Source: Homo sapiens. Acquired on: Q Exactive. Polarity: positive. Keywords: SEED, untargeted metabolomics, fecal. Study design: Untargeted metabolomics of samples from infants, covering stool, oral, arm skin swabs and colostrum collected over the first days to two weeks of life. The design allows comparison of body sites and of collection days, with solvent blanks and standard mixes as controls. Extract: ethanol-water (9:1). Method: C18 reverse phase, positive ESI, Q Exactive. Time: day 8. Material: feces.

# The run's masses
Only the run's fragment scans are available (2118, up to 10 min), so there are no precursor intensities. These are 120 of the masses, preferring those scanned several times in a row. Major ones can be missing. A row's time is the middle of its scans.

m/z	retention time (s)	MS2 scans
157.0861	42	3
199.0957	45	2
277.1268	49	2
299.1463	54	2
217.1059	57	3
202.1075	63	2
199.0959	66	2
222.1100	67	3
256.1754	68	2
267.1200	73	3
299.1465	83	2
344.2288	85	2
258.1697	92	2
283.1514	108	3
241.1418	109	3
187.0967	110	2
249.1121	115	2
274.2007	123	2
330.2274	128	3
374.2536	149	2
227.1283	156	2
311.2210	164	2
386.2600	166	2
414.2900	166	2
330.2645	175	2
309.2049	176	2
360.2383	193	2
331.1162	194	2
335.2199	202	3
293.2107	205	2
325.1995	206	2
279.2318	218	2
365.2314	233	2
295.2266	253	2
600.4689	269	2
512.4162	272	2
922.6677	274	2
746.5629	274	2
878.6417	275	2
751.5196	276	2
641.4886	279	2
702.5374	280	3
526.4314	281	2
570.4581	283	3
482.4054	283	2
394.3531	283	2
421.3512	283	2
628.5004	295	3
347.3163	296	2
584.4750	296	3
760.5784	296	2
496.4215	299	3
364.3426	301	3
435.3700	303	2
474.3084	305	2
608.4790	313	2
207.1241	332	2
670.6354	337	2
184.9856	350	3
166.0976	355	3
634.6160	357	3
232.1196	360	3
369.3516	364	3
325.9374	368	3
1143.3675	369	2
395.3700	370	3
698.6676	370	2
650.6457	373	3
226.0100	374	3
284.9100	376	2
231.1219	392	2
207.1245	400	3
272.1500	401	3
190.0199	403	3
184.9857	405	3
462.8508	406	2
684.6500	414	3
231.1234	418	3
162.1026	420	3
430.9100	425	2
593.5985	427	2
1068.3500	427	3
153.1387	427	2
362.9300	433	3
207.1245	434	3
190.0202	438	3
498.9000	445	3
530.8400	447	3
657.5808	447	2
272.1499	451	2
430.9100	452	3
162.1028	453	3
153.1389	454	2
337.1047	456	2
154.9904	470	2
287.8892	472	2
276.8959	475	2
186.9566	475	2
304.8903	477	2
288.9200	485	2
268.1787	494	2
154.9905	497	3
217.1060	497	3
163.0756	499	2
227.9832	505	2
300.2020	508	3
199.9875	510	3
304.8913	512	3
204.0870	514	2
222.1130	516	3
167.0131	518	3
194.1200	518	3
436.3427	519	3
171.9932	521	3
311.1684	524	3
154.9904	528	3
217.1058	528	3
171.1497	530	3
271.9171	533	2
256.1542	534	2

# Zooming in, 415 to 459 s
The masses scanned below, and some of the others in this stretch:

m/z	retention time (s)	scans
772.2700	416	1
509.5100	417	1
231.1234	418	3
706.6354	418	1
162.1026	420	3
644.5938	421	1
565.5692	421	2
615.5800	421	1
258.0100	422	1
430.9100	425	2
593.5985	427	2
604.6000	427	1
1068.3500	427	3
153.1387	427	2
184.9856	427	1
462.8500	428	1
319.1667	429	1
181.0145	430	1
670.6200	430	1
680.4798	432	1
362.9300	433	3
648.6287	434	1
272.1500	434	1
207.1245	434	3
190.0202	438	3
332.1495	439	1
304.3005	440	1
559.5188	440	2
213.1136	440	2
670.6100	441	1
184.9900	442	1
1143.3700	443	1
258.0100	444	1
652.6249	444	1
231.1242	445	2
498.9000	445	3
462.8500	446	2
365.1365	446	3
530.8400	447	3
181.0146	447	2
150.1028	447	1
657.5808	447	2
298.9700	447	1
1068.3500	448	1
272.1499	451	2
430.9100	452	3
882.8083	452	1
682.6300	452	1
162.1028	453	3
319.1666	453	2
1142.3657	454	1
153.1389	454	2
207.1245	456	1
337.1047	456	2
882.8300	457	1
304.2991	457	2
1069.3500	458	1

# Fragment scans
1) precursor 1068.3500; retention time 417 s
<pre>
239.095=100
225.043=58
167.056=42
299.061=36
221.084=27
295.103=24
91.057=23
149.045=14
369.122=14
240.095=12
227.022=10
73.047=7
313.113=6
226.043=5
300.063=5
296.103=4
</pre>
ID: Likely siloxane background ion.

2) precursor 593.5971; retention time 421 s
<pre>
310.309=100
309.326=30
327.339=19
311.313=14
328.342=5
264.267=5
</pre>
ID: Likely CCCCCCCCCCCCCCCCCC(=O)NCCNC(=O)CCCCCCCCCCCCCCCCC or a close isomer (C38H76N2O2, [M+H]+).
Fragment ions:
- 264.267 = C18H34N+
- 309.326 = C20H41N2+
- 310.309 = C20H40NO+
- 327.339 = C20H43N2O+

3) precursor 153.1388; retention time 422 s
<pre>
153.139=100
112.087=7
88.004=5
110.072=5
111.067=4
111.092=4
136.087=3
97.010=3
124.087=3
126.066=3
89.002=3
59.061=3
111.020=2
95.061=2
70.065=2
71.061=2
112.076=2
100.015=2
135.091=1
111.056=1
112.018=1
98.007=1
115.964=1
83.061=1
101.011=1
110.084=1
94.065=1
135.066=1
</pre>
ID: Ion formula probably C9H17N2+. A better scan would help confirm this.

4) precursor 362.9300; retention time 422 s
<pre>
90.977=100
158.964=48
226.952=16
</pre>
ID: Likely salt cluster ion.

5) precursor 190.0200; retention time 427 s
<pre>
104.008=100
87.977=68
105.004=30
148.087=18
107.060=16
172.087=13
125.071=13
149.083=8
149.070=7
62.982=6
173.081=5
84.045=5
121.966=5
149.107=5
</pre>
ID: No annotation.

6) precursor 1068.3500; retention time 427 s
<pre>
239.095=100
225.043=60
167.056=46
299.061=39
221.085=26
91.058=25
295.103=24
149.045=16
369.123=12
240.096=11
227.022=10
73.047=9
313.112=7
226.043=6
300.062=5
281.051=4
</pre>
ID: Likely siloxane background ion.

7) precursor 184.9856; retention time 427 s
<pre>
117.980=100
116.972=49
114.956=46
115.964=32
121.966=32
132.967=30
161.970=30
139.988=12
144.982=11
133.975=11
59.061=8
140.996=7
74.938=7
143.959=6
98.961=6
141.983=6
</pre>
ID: Likely inorganic or metal-containing ion.

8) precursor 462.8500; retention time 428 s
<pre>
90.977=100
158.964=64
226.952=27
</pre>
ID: Probably not a sample metabolite as such: salt cluster ion, C4H8O10Cl2Na6K+.

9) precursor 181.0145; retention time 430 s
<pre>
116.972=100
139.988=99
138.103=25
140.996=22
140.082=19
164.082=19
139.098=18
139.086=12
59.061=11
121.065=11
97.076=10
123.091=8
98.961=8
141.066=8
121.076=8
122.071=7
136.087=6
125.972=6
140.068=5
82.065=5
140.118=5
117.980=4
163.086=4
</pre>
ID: Probably not a sample metabolite as such: nickel adduct ion, NiC6H9N3+.

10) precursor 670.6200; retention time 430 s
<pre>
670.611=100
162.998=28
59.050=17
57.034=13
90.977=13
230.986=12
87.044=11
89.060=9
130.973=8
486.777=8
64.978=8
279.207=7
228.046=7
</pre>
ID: Small ions: 89.060 C4H9O2+, 87.044 C4H7O2+, 59.050 C3H7O+, 57.034 C3H5O+.

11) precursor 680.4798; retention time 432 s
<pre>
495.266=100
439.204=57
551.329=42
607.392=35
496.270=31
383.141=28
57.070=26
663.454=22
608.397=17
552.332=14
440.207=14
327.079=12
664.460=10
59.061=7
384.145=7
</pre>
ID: [M+NH4]+ of C42H63O4P, probably Tris(2,4-di-tert-butylphenyl)phosphate, CC(C)(C)c1ccc(OP(=O)(Oc2ccc(C(C)(C)C)cc2C(C)(C)C)Oc2ccc(C(C)(C)C)cc2C(C)(C)C)c(C(C)(C)C)c1.
Candidates for C42H63O4P [M+NH4]+, with the chance of each:
- Tris(2,4-di-tert-butylphenyl)phosphate, CC(C)(C)c1ccc(OP(=O)(Oc2ccc(C(C)(C)C)cc2C(C)(C)C)Oc2ccc(C(C)(C)C)cc2C(C)(C)C)c(C(C)(C)C)c1: 0.86
- none of these: 0.14
Fragment ions:
- 57.070 = C4H9+ from *C(C)(C)C
- 383.141 = C22H24O4P+
- 439.204 = C26H32O4P+
- 495.266 = C30H40O4P+
- 551.329 = C34H48O4P+
- 607.392 = C38H56O4P+ loss of C4H11N
- 663.454 = C42H64O4P+ loss of NH3

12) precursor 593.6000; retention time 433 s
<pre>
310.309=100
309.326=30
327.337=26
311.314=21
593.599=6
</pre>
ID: Likely CCCCCCCCCCCCCCCCCC(=O)NCCNC(=O)CCCCCCCCCCCCCCCCC or a close isomer (C38H76N2O2, [M+H]+). Class: Fatty Acyls.
Fragment ions:
- 309.326 = C20H41N2+
- 310.309 = C20H40NO+
- 327.337 = C20H43N2O+
- 593.599 = C38H77N2O2+ (precursor)

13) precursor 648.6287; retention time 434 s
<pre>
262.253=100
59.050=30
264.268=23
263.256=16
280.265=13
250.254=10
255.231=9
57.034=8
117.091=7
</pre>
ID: Likely formula C42H81NO3 ([M+H]+, ion C42H82NO3+). Class: Sphingolipids.
Fragment ions:
- 57.034 = C3H5O+
- 59.050 = C3H7O+
- 117.091 = C6H13O2+
- 250.254 = C17H32N+
- 255.231 = C16H31O2+
- 262.253 = C18H32N+
- 264.268 = C18H34N+
- 280.265 = C18H34NO+

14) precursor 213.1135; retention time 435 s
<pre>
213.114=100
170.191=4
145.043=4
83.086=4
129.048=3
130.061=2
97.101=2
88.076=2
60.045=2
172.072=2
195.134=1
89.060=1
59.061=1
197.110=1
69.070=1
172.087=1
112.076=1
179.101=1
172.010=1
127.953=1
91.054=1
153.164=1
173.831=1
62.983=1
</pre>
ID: Ion formula probably C12H13N4+. Another ion of the same compound would help confirm this.

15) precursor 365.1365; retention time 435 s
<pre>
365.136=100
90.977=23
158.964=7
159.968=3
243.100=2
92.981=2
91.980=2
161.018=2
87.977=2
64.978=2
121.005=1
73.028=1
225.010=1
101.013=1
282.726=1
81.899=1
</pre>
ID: The ion is C20H22NaO5+. Another ion of the same compound would help confirm this.

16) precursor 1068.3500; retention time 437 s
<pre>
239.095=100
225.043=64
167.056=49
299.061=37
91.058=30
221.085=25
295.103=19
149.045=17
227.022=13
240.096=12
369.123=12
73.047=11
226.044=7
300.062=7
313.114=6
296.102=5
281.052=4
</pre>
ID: Likely siloxane background ion.

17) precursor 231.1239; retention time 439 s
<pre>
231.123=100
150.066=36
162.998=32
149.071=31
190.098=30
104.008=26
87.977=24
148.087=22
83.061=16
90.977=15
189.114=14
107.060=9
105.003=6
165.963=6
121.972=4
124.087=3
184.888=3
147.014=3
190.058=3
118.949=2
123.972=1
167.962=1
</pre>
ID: Ion formula probably C12H15N4O+.
Fragment ions:
- 83.061 = C4H7N2+
- 107.060 = C6H7N2+
- 124.087 = C6H10N3+
- 148.087 = C8H10N3+ loss of C4H5NO
- 149.071 = C8H9N2O+ loss of C4H6N2
- 150.066 = C7H8N3O+ loss of C5H7N
- 189.114 = C10H13N4+ loss of C2H2O
- 190.098 = C10H12N3O+ loss of C2H3N
- 231.123 = C12H15N4O+ (precursor)

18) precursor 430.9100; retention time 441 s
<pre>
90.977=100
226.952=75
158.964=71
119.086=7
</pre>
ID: Likely salt cluster ion.

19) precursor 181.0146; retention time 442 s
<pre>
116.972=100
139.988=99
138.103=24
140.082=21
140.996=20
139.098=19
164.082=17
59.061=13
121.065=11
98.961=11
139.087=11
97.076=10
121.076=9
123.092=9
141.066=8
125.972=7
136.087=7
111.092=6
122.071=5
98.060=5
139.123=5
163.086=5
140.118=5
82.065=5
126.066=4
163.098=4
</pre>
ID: Probably not a sample metabolite as such: nickel adduct ion, NiC6H9N3+.

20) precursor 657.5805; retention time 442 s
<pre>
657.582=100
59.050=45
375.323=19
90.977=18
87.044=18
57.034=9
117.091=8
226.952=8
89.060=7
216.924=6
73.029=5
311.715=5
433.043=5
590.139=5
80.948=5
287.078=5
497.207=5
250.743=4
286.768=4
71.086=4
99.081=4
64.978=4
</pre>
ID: Small ions: 89.060 C4H9O2+, 87.044 C4H7O2+, 73.029 C3H5O2+, 71.086 C5H11+, 59.050 C3H7O+, 57.034 C3H5O+.

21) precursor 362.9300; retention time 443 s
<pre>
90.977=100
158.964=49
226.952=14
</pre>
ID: Likely salt cluster ion.

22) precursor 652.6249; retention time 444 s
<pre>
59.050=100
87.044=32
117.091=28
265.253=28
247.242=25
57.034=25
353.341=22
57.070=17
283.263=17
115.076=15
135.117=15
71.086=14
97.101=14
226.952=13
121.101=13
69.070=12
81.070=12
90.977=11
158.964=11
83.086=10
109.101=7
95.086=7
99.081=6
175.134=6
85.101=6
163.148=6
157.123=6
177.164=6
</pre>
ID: Ion formula probably C41H82NO4+.
Fragment ions:
- 57.034 = C3H5O+
- 57.070 = C4H9+
- 59.050 = C3H7O+
- 69.070 = C5H9+
- 71.086 = C5H11+
- 81.070 = C6H9+
- 83.086 = C6H11+
- 85.101 = C6H13+
- 87.044 = C4H7O2+
- 95.086 = C7H11+
- 97.101 = C7H13+
- 99.081 = C6H11O+
- 109.101 = C8H13+
- 115.076 = C6H11O2+
- 117.091 = C6H13O2+
- 121.101 = C9H13+
- 135.117 = C10H15+
- 157.123 = C9H17O2+
- 163.148 = C12H19+
- 175.134 = C9H19O3+
- 177.164 = C13H21+
- 247.242 = C18H31+
- 265.253 = C18H33O+
- 283.263 = C18H35O2+
- 353.341 = C23H45O2+

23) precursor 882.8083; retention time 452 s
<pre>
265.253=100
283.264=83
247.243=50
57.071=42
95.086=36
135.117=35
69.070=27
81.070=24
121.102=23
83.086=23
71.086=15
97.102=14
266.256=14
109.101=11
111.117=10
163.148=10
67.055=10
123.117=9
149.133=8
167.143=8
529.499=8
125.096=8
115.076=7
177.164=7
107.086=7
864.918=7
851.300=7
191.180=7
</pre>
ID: Ion formula probably C54H108NO7+.
Candidates for C54H104O7 [M+NH4]+, with the chance of each:
- CCCCCCC(O)CCCCCCCCCCC(=O)OC(CCCCCC)CCCCCCCCCCC(=O)OC(CCCCCC)CCCCCCCCCCC(=O)O: 0.33
- none of these: 0.67
Fragment ions:
- 57.071 = C4H9+
- 67.055 = C5H7+
- 69.070 = C5H9+
- 71.086 = C5H11+
- 81.070 = C6H9+
- 83.086 = C6H11+
- 95.086 = C7H11+
- 97.102 = C7H13+
- 107.086 = C8H11+
- 109.101 = C8H13+
- 111.117 = C8H15+
- 115.076 = C6H11O2+
- 121.102 = C9H13+
- 123.117 = C9H15+
- 125.096 = C8H13O+
- 135.117 = C10H15+
- 149.133 = C11H17+
- 163.148 = C12H19+
- 167.143 = C11H19O+
- 177.164 = C13H21+
- 191.180 = C14H23+
- 247.243 = C18H31+
- 265.253 = C18H33O+
- 283.264 = C18H35O2+

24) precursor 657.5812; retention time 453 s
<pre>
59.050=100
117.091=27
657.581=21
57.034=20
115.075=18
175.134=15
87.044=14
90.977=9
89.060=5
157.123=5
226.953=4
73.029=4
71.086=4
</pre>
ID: Ranked ion formulas (unconfirmed): C43H77O4+ 0.59. Top candidate: [M+H]+ of C43H76O4. If C43H77O4+: fragments: 175.134 C9H19O3+, 157.123 C9H17O2+, 117.091 C6H13O2+, 115.075 C6H11O2+, 87.044 C4H7O2+, 73.029 C3H5O2+, 71.086 C5H11+, 59.050 C3H7O+, 57.034 C3H5O+.

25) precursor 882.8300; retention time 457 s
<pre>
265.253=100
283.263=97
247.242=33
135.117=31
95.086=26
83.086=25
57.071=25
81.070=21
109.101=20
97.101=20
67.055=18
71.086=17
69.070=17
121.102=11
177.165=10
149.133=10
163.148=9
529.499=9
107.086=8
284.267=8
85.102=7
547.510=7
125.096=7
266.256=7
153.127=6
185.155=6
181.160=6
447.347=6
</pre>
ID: Small ions: 163.148 C12H19+, 149.133 C11H17+, 135.117 C10H15+, 121.102 C9H13+, 109.101 C8H13+, 107.086 C8H11+, 97.101 C7H13+, 95.086 C7H11+, 85.102 C6H13+, 83.086 C6H11+, 81.070 C6H9+, 71.086 C5H11+, 69.070 C5H9+, 67.055 C5H7+, 57.071 C4H9+.

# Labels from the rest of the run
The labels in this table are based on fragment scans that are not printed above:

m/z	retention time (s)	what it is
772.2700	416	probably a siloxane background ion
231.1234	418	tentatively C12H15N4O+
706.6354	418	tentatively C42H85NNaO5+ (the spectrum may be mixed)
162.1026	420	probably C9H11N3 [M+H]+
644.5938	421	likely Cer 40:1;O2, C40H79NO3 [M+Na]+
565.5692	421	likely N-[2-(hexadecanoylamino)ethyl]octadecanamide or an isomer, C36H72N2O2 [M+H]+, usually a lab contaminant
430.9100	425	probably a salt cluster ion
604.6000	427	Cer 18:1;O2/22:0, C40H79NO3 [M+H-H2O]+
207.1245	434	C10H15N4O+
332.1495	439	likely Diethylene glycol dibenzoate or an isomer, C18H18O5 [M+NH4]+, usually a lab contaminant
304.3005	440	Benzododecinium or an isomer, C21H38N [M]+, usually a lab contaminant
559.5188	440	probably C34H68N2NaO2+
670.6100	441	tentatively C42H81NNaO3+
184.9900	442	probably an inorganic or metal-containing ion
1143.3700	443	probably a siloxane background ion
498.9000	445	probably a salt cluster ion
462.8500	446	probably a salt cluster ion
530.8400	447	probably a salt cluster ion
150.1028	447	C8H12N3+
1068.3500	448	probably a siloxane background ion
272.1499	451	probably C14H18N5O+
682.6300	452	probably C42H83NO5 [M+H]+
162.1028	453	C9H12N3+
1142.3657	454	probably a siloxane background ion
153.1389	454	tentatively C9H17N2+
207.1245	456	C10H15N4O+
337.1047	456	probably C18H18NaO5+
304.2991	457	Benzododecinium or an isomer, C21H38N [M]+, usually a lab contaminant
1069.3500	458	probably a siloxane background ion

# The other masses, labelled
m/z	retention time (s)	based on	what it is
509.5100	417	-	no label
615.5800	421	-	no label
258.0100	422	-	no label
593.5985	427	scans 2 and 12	likely CCCCCCCCCCCCCCCCCC(=O)NCCNC(=O)CCCCCCCCCCCCCCCCC or an isomer, C38H76N2O2 [M+H]+, usually a lab contaminant
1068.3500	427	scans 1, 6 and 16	probably a siloxane background ion
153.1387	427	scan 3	tentatively C9H17N2+
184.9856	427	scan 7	probably an inorganic or metal-containing ion
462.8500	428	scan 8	probably a salt cluster ion
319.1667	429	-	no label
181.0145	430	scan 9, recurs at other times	probably a nickel adduct ion (perhaps background, or a peak's tail)
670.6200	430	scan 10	no label
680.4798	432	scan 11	likely Tris(2,4-di-tert-butylphenyl)phosphate, C42H63O4P [M+NH4]+, usually a lab contaminant
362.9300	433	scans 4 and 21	probably a salt cluster ion
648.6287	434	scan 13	probably C42H81NO3 [M+H]+
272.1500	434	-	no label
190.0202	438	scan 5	no label
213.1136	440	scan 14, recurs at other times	tentatively C12H13N4+ (perhaps background, or a peak's tail)
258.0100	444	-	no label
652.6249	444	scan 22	tentatively C41H82NO4+
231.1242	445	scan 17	tentatively C12H15N4O+
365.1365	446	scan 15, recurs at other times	probably C20H22NaO5+ (perhaps background, or a peak's tail)
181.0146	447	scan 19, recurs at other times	probably a nickel adduct ion (perhaps background, or a peak's tail)
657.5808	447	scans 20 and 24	no label
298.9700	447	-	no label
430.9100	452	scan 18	probably a salt cluster ion
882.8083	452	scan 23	tentatively C54H108NO7+
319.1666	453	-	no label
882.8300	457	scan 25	no label